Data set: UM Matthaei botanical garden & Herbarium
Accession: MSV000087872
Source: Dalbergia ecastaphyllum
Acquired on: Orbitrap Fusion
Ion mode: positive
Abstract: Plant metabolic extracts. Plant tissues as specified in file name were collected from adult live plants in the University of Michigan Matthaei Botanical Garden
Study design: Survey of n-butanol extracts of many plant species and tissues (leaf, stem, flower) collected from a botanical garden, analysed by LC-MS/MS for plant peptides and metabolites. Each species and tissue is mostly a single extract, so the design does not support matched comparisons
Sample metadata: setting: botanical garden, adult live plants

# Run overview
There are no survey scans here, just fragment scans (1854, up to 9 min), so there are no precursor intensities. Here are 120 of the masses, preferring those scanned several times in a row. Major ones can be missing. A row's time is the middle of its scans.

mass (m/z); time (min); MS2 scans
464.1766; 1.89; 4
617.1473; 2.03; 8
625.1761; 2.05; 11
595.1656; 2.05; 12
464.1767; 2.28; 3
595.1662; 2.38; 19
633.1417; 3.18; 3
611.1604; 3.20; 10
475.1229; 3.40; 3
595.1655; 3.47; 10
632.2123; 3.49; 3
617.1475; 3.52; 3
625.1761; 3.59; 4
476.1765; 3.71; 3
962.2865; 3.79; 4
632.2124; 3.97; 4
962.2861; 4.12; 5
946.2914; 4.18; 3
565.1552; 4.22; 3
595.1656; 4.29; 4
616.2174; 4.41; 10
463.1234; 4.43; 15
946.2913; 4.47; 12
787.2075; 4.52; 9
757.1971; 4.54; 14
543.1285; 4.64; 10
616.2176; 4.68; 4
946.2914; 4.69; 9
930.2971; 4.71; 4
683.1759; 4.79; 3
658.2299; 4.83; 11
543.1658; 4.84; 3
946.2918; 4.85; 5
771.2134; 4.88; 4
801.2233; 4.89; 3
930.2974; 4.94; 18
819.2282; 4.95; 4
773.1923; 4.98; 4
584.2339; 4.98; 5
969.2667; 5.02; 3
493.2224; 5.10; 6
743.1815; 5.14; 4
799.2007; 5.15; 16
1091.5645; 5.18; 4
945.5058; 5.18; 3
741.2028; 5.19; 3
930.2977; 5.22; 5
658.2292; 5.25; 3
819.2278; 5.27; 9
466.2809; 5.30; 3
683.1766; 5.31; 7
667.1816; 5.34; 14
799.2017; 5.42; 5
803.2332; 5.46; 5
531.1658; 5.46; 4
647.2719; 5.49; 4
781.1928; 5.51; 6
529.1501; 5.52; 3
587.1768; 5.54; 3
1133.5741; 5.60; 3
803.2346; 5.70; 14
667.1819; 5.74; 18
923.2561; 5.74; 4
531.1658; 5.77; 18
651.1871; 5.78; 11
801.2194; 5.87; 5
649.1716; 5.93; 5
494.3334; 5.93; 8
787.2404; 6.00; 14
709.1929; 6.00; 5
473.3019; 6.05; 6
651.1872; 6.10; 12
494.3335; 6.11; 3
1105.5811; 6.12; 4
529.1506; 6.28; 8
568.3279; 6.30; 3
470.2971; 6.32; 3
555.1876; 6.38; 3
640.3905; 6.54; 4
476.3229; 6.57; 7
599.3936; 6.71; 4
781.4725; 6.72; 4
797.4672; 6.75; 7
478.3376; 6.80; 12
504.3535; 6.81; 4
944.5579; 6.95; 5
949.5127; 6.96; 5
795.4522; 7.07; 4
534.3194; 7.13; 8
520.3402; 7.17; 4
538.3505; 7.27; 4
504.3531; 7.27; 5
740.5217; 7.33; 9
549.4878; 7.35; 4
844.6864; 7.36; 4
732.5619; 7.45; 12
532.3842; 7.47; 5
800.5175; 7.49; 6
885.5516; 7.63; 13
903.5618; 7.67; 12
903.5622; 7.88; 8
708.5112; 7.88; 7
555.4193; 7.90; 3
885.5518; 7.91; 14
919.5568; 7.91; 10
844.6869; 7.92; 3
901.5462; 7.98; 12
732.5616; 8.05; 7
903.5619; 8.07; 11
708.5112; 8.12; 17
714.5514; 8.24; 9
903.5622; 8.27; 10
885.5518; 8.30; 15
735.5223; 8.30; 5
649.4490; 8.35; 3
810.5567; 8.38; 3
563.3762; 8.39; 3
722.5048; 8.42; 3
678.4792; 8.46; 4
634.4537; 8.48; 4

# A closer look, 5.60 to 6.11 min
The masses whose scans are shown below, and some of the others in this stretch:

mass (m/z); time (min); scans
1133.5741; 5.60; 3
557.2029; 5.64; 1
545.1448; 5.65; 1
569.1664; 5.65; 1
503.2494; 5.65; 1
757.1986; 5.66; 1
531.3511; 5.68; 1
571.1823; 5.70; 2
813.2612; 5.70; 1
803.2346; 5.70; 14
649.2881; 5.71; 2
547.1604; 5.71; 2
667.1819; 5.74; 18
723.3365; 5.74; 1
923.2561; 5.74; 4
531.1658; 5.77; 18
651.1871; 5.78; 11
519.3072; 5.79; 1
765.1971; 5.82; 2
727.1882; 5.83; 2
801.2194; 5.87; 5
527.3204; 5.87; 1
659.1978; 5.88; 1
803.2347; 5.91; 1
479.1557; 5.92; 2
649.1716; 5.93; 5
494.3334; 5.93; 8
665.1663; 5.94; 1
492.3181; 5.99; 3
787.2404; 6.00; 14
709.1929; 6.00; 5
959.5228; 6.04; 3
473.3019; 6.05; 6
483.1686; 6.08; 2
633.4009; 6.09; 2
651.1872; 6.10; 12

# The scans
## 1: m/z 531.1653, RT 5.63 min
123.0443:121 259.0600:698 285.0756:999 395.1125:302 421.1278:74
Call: Ion C30H27O9+, likely [M+H]+ of C30H26O9; structure open. Estimated probability 0.82. Class: Flavonoids.
Peak assignments:
  123.0443 = C7H7O2+
  259.0600 = C14H11O5+
  285.0756 = C16H13O5+
  395.1125 = C22H19O7+
  421.1278 = C24H21O7+
Chance of each structure for C30H26O9 [M+H]+:
  Oc1ccc(C2Oc3c(c(O)cc(O)c3C3CC(c4ccc(O)c(O)c4)Oc4cc(O)ccc43)CC2O)cc1 (in silico): 6%
  Oc1ccc2c(c1)OC(c1ccc(O)c(O)c1)CC2c1c(O)cc(O)c2c1OC(c1ccc(O)c(O)c1)CC2 (in silico): 4%
  Oc1ccc(C2Oc3c(c(O)cc(O)c3C3c4ccc(O)cc4OC(c4ccc(O)cc4)C3O)CC2O)cc1: 3%
  not listed: 87%

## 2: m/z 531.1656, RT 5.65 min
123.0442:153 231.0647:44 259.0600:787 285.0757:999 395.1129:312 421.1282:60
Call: Ion C30H27O9+, likely [M+H]+ of C30H26O9; structure open. Estimated probability 0.82. Class: Flavonoids.
Peak assignments:
  123.0442 = C7H7O2+
  231.0647 = C13H11O4+
  259.0600 = C14H11O5+
  285.0757 = C16H13O5+
  395.1129 = C22H19O7+
  421.1282 = C24H21O7+
Chance of each structure for C30H26O9 [M+H]+:
  Oc1ccc(C2Oc3c(c(O)cc(O)c3C3CC(c4ccc(O)c(O)c4)Oc4cc(O)ccc43)CC2O)cc1 (in silico): 6%
  Oc1ccc2c(c1)OC(c1ccc(O)c(O)c1)CC2c1c(O)cc(O)c2c1OC(c1ccc(O)c(O)c1)CC2 (in silico): 4%
  Oc1ccc(C2Oc3c(c(O)cc(O)c3C3c4ccc(O)cc4OC(c4ccc(O)cc4)C3O)CC2O)cc1: 3%
  not listed: 87%

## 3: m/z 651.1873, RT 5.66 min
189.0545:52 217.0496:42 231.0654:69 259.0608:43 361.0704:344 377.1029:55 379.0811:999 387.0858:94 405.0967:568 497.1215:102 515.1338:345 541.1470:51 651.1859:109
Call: Formula candidates: C37H31O11+, score 0.13; C38H27N4O7+, score 0.10. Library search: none.

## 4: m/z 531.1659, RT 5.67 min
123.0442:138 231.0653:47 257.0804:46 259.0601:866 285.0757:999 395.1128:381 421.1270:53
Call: Ion C30H27O9+, likely [M+H]+ of C30H26O9; structure open. Estimated probability 0.82. Class: Flavonoids.
Peak assignments:
  123.0442 = C7H7O2+
  231.0653 = C13H11O4+
  257.0804 = C15H13O4+
  259.0601 = C14H11O5+
  285.0757 = C16H13O5+
  395.1128 = C22H19O7+
Chance of each structure for C30H26O9 [M+H]+:
  Oc1ccc(C2Oc3c(c(O)cc(O)c3C3CC(c4ccc(O)c(O)c4)Oc4cc(O)ccc43)CC2O)cc1 (in silico): 6%
  Oc1ccc2c(c1)OC(c1ccc(O)c(O)c1)CC2c1c(O)cc(O)c2c1OC(c1ccc(O)c(O)c1)CC2 (in silico): 4%
  Oc1ccc(C2Oc3c(c(O)cc(O)c3C3c4ccc(O)cc4OC(c4ccc(O)cc4)C3O)CC2O)cc1: 3%
  not listed: 87%

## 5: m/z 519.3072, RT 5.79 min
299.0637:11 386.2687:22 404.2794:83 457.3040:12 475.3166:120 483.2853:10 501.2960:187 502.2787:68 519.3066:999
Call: Precursor loses H2O to 501.2960, CO2 to 475.3166. Formula candidates: C28H43N2O7+, score 0.65. Assuming C28H43N2O7+: assigned ions: 502.2787 C28H40NO7+, 501.2960 C28H41N2O6+, 483.2853 C28H39N2O5+, 475.3166 C27H43N2O5+, 404.2794 C24H38NO4+, 386.2687 C24H36NO3+. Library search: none.

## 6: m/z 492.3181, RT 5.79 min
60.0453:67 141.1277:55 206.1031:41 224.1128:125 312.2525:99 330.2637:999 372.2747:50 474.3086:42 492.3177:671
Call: Tentative composition C24H46NO9+. Estimated probability 0.68. Class: Fatty Acyls.
Peak assignments:
  60.0453 = C2H6NO+
  141.1277 = C9H17O+
  206.1031 = C8H16NO5+
  224.1128 = C8H18NO6+
  312.2525 = C18H34NO3+
  330.2637 = C18H36NO4+
  372.2747 = C20H38NO5+
  492.3177 = precursor

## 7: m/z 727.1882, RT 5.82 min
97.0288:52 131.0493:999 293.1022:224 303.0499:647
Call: Fragments with one fitting formula: 97.0288 C5H5O2+. Formula candidates: C35H35O17+, score 0.49. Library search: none.

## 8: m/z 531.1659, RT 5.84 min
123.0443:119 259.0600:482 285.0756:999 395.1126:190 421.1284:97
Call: Ion C30H27O9+, likely [M+H]+ of C30H26O9; structure open. Estimated probability 0.82.
Peak assignments:
  123.0443 = C7H7O2+
  259.0600 = C14H11O5+
  285.0756 = C16H13O5+
  395.1126 = C22H19O7+
  421.1284 = C24H21O7+
Chance of each structure for C30H26O9 [M+H]+:
  Oc1ccc(C2Oc3c(c(O)cc(O)c3C3CC(c4ccc(O)c(O)c4)Oc4cc(O)ccc43)CC2O)cc1 (in silico): 6%
  Oc1ccc2c(c1)OC(c1ccc(O)c(O)c1)CC2c1c(O)cc(O)c2c1OC(c1ccc(O)c(O)c1)CC2 (in silico): 4%
  Oc1ccc(C2Oc3c(c(O)cc(O)c3C3c4ccc(O)cc4OC(c4ccc(O)cc4)C3O)CC2O)cc1: 3%
  not listed: 87%

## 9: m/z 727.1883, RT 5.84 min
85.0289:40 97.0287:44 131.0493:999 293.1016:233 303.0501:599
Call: Formula candidates: C23H39N2O24+, score 0.26. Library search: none.

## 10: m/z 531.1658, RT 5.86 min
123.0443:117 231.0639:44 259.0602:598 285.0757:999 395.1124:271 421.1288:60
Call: Ion C30H27O9+, likely [M+H]+ of C30H26O9; structure open. Estimated probability 0.82. Class: Flavonoids.
Peak assignments:
  123.0443 = C7H7O2+
  259.0602 = C14H11O5+
  285.0757 = C16H13O5+
  395.1124 = C22H19O7+
  421.1288 = C24H21O7+
Chance of each structure for C30H26O9 [M+H]+:
  Oc1ccc(C2Oc3c(c(O)cc(O)c3C3CC(c4ccc(O)c(O)c4)Oc4cc(O)ccc43)CC2O)cc1 (in silico): 6%
  Oc1ccc2c(c1)OC(c1ccc(O)c(O)c1)CC2c1c(O)cc(O)c2c1OC(c1ccc(O)c(O)c1)CC2 (in silico): 4%
  Oc1ccc(C2Oc3c(c(O)cc(O)c3C3c4ccc(O)cc4OC(c4ccc(O)cc4)C3O)CC2O)cc1: 3%
  not listed: 87%

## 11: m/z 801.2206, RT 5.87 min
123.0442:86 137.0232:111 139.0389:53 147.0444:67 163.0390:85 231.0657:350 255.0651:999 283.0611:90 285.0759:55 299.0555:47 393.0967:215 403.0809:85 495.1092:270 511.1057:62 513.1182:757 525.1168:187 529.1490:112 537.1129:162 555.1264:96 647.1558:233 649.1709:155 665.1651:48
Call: Fragments with one fitting formula: 139.0389 C7H7O3+, 123.0442 C7H7O2+. No confident formula. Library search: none.

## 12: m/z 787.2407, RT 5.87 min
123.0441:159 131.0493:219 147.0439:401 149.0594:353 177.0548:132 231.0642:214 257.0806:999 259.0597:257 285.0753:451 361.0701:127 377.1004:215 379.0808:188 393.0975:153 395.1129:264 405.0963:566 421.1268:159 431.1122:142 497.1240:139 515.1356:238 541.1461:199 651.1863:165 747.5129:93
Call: Tentative composition C45H39O13+. Estimated probability 0.64.
Peak assignments:
  123.0441 = C7H7O2+
  131.0493 = C9H7O+
  147.0439 = C9H7O2+
  149.0594 = C9H9O2+
  177.0548 = C10H9O3+
  257.0806 = C15H13O4+
  259.0597 = C14H11O5+
  285.0753 = C16H13O5+
  361.0701 = C21H13O6+
  379.0808 = C21H15O7+
  393.0975 = C22H17O7+
  395.1129 = C22H19O7+
  405.0963 = C23H17O7+
  431.1122 = C25H19O7+
  497.1240 = C29H21O8+
  651.1863 = C37H31O11+

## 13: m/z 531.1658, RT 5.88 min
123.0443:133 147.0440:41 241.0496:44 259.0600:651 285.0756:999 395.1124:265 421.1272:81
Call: Ion C30H27O9+, likely [M+H]+ of C30H26O9; structure open. Estimated probability 0.82. Class: Flavonoids.
Peak assignments:
  123.0443 = C7H7O2+
  147.0440 = C9H7O2+
  241.0496 = C14H9O4+
  259.0600 = C14H11O5+
  285.0756 = C16H13O5+
  395.1124 = C22H19O7+
  421.1272 = C24H21O7+
Chance of each structure for C30H26O9 [M+H]+:
  Oc1ccc(C2Oc3c(c(O)cc(O)c3C3CC(c4ccc(O)c(O)c4)Oc4cc(O)ccc43)CC2O)cc1 (in silico): 6%
  Oc1ccc2c(c1)OC(c1ccc(O)c(O)c1)CC2c1c(O)cc(O)c2c1OC(c1ccc(O)c(O)c1)CC2 (in silico): 4%
  Oc1ccc(C2Oc3c(c(O)cc(O)c3C3c4ccc(O)cc4OC(c4ccc(O)cc4)C3O)CC2O)cc1: 3%
  not listed: 87%

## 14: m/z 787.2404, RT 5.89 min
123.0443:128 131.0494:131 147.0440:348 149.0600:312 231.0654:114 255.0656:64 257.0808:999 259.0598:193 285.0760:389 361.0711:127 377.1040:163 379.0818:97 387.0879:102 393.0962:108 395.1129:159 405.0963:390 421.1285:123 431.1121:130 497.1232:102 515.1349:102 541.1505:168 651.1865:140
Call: Tentative composition C45H39O13+. Estimated probability 0.64.
Peak assignments:
  123.0443 = C7H7O2+
  131.0494 = C9H7O+
  147.0440 = C9H7O2+
  149.0600 = C9H9O2+
  231.0654 = C13H11O4+
  255.0656 = C15H11O4+
  257.0808 = C15H13O4+
  259.0598 = C14H11O5+
  285.0760 = C16H13O5+
  361.0711 = C21H13O6+
  379.0818 = C21H15O7+
  393.0962 = C22H17O7+
  395.1129 = C22H19O7+
  405.0963 = C23H17O7+
  421.1285 = C24H21O7+
  431.1121 = C25H19O7+
  497.1232 = C29H21O8+
  515.1349 = C29H23O9+
  541.1505 = C31H25O9+
  651.1865 = C37H31O11+

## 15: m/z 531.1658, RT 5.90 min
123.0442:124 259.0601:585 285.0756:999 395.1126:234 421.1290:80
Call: Ion C30H27O9+, likely [M+H]+ of C30H26O9; structure open. Estimated probability 0.82. Class: Flavonoids.
Peak assignments:
  123.0442 = C7H7O2+
  259.0601 = C14H11O5+
  285.0756 = C16H13O5+
  395.1126 = C22H19O7+
  421.1290 = C24H21O7+
Chance of each structure for C30H26O9 [M+H]+:
  Oc1ccc(C2Oc3c(c(O)cc(O)c3C3CC(c4ccc(O)c(O)c4)Oc4cc(O)ccc43)CC2O)cc1 (in silico): 6%
  Oc1ccc2c(c1)OC(c1ccc(O)c(O)c1)CC2c1c(O)cc(O)c2c1OC(c1ccc(O)c(O)c1)CC2 (in silico): 4%
  Oc1ccc(C2Oc3c(c(O)cc(O)c3C3c4ccc(O)cc4OC(c4ccc(O)cc4)C3O)CC2O)cc1: 3%
  not listed: 87%

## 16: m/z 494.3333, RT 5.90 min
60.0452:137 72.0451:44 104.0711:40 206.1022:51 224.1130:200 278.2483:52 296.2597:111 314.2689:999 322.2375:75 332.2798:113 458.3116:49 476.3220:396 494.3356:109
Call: Ion C24H48NO9+, likely [M+H]+ of C24H47NO9; structure open. Estimated probability 0.73.
Peak assignments:
  60.0452 = C2H6NO+
  72.0451 = C3H6NO+
  104.0711 = C4H10NO2+
  206.1022 = C8H16NO5+
  224.1130 = C8H18NO6+
  314.2689 = C18H36NO3+
  332.2798 = C18H38NO4+
  458.3116 = C24H44NO7+ loss of 2 H2O
  476.3220 = C24H46NO8+ loss of H2O
  494.3356 = precursor

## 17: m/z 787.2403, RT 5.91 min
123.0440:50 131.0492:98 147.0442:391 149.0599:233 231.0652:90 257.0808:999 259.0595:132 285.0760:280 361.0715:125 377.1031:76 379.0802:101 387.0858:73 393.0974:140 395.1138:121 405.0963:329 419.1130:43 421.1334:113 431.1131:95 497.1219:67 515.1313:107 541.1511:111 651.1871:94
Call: Tentative composition C45H39O13+. Estimated probability 0.64.
Peak assignments:
  123.0440 = C7H7O2+
  131.0492 = C9H7O+
  147.0442 = C9H7O2+
  149.0599 = C9H9O2+
  231.0652 = C13H11O4+
  257.0808 = C15H13O4+
  259.0595 = C14H11O5+
  285.0760 = C16H13O5+
  361.0715 = C21H13O6+
  377.1031 = C22H17O6+
  387.0858 = C23H15O6+
  393.0974 = C22H17O7+
  395.1138 = C22H19O7+
  405.0963 = C23H17O7+
  419.1130 = C24H19O7+
  421.1334 = C17H25O12+
  431.1131 = C25H19O7+
  497.1219 = C29H21O8+
  541.1511 = C31H25O9+
  651.1871 = C37H31O11+

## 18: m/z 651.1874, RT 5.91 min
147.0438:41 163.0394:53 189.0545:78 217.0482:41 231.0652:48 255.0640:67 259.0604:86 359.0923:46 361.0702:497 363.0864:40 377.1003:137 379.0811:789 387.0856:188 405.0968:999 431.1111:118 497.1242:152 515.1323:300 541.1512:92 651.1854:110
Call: Formula candidates: C38H27N4O7+, score 0.08. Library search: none.

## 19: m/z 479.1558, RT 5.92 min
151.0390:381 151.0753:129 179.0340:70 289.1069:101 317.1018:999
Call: Ion C23H27O11+, likely [M+H]+ of C23H26O11; structure open. Estimated probability 0.81. Class: Isoflavonoids.
Peak assignments:
  151.0390 = C8H7O3+
  151.0753 = C9H11O2+
  179.0340 = C9H7O4+
  289.1069 = C16H17O5+
  317.1018 = C17H17O6+

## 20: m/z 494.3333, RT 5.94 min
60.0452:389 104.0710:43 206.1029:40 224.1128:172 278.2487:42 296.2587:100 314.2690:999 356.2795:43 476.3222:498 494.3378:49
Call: Ion C24H48NO9+, likely [M+H]+ of C24H47NO9; structure open. Estimated probability 0.74.
Peak assignments:
  60.0452 = C2H6NO+
  104.0710 = C4H10NO2+
  206.1029 = C8H16NO5+
  224.1128 = C8H18NO6+
  296.2587 = C18H34NO2+
  314.2690 = C18H36NO3+
  356.2795 = C20H38NO4+
  476.3222 = C24H46NO8+ loss of H2O
  494.3378 = precursor

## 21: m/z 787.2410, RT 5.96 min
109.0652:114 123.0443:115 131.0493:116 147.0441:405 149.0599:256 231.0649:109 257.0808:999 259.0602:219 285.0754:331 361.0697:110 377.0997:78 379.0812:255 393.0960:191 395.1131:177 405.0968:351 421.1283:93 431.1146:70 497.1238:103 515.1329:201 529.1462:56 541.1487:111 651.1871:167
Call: Tentative composition C45H39O13+. Estimated probability 0.64.
Peak assignments:
  109.0652 = C7H9O+
  123.0443 = C7H7O2+
  131.0493 = C9H7O+
  147.0441 = C9H7O2+
  149.0599 = C9H9O2+
  231.0649 = C13H11O4+
  257.0808 = C15H13O4+
  259.0602 = C14H11O5+
  285.0754 = C16H13O5+
  361.0697 = C21H13O6+
  379.0812 = C21H15O7+
  393.0960 = C22H17O7+
  395.1131 = C22H19O7+
  405.0968 = C23H17O7+
  421.1283 = C24H21O7+
  497.1238 = C29H21O8+
  515.1329 = C29H23O9+
  541.1487 = C31H25O9+
  651.1871 = C37H31O11+

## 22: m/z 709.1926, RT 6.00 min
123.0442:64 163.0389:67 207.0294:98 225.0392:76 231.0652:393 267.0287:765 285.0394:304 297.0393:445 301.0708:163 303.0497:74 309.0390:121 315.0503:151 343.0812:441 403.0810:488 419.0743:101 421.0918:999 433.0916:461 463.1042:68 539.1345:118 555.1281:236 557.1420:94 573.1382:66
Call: Fragments with one fitting formula: 123.0442 C7H7O2+. Formula candidates: C40H29N4O9+, score 0.13. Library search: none.

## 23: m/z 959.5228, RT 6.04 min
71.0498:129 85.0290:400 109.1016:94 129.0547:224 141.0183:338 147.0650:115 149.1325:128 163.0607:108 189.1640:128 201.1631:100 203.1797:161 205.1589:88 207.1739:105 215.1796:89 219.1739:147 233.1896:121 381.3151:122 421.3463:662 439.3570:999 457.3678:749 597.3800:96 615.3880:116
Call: Ion C48H79O19+, likely [M+H]+ of C48H78O19; structure open. Estimated probability 0.98.
Peak assignments:
  71.0498 = C4H7O+
  85.0290 = C4H5O2+
  109.1016 = C8H13+
  129.0547 = C6H9O3+
  141.0183 = C6H5O4+
  147.0650 = C6H11O4+
  149.1325 = C11H17+
  163.0607 = C6H11O5+
  189.1640 = C14H21+
  201.1631 = C15H21+
  203.1797 = C15H23+
  205.1589 = C14H21O+
  207.1739 = C14H23O+
  215.1796 = C16H23+
  219.1739 = C15H23O+
  233.1896 = C16H25O+
  381.3151 = C27H41O+
  421.3463 = C30H45O+
  439.3570 = C30H47O2+
  457.3678 = C30H49O3+
  597.3800 = C36H53O7+
  615.3880 = C36H55O8+
Chance of each structure for C48H78O19 [M+H]+:
  CC1OC(OC2C(OC3C(OC4CCC5(C)C(CCC6(C)C5CC=C5C7CC(C)(CO)CC(O)C7(C)CCC56C)C4(C)CO)OC(C(=O)O)C(O)C3O)OC(CO)C(O)C2O)C(O)C(O)C1O: 20%
  soyasaponin A3, CC1OC(OC2C(OC3C(OC4CCC5(C)C(CCC6(C)C5CC=C5C7CC(C)(C)C(O)C(O)C7(C)CCC56C)C4(C)CO)OC(C(=O)O)C(O)C3O)OC(CO)C(O)C2O)C(O)C(O)C1O: 10%
  not listed: 70%

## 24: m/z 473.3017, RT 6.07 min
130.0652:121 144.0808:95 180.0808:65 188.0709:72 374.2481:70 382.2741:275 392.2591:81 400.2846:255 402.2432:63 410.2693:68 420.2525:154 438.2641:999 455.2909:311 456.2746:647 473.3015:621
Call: Ion C27H41N2O5+, likely [M+H]+ of C27H40N2O5; structure open. Estimated probability 0.75.
Peak assignments:
  130.0652 = C9H8N+
  144.0808 = C10H10N+
  180.0808 = C13H10N+
  188.0709 = C11H10NO2+
  374.2481 = C26H32NO+
  382.2741 = C25H36NO2+ loss of C2H5NO3
  392.2591 = C26H34NO2+
  400.2846 = C25H38NO3+ loss of C2H3NO2
  402.2432 = C27H32NO2+
  410.2693 = C26H36NO3+ loss of CH5NO2
  420.2525 = C27H34NO3+ loss of 2 H2O + NH3
  438.2641 = C27H36NO4+ loss of H2O + NH3
  455.2909 = C27H39N2O4+ loss of H2O
  456.2746 = C27H38NO5+ loss of NH3
  473.3015 = precursor

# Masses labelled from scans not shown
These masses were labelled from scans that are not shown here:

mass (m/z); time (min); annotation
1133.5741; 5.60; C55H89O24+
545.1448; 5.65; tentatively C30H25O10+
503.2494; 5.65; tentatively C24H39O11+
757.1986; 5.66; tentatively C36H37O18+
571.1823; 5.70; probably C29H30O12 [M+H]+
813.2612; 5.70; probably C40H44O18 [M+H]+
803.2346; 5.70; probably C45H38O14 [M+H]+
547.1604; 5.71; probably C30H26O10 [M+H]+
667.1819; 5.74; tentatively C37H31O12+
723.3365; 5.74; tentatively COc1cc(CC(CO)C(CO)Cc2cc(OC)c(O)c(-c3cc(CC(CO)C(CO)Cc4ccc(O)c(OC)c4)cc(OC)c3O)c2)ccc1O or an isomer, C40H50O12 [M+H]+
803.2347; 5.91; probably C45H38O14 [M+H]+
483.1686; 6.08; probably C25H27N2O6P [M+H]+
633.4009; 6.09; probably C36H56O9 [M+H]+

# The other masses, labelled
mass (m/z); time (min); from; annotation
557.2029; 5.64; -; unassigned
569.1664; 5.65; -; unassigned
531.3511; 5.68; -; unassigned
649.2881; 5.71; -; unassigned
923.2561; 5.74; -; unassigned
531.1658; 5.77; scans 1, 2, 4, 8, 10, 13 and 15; probably C30H26O9 [M+H]+
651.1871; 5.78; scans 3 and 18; unassigned
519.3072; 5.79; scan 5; unassigned
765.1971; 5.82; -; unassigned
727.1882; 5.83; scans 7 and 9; unassigned
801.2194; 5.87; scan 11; unassigned
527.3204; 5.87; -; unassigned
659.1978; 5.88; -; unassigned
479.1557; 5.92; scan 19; probably C23H26O11 [M+H]+
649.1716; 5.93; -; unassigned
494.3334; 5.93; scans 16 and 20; probably C24H47NO9 [M+H]+
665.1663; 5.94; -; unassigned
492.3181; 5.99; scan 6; tentatively C24H46NO9+
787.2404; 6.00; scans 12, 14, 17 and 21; tentatively C45H39O13+
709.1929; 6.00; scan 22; unassigned
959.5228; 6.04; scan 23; probably C48H78O19 [M+H]+
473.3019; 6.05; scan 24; probably C27H40N2O5 [M+H]+
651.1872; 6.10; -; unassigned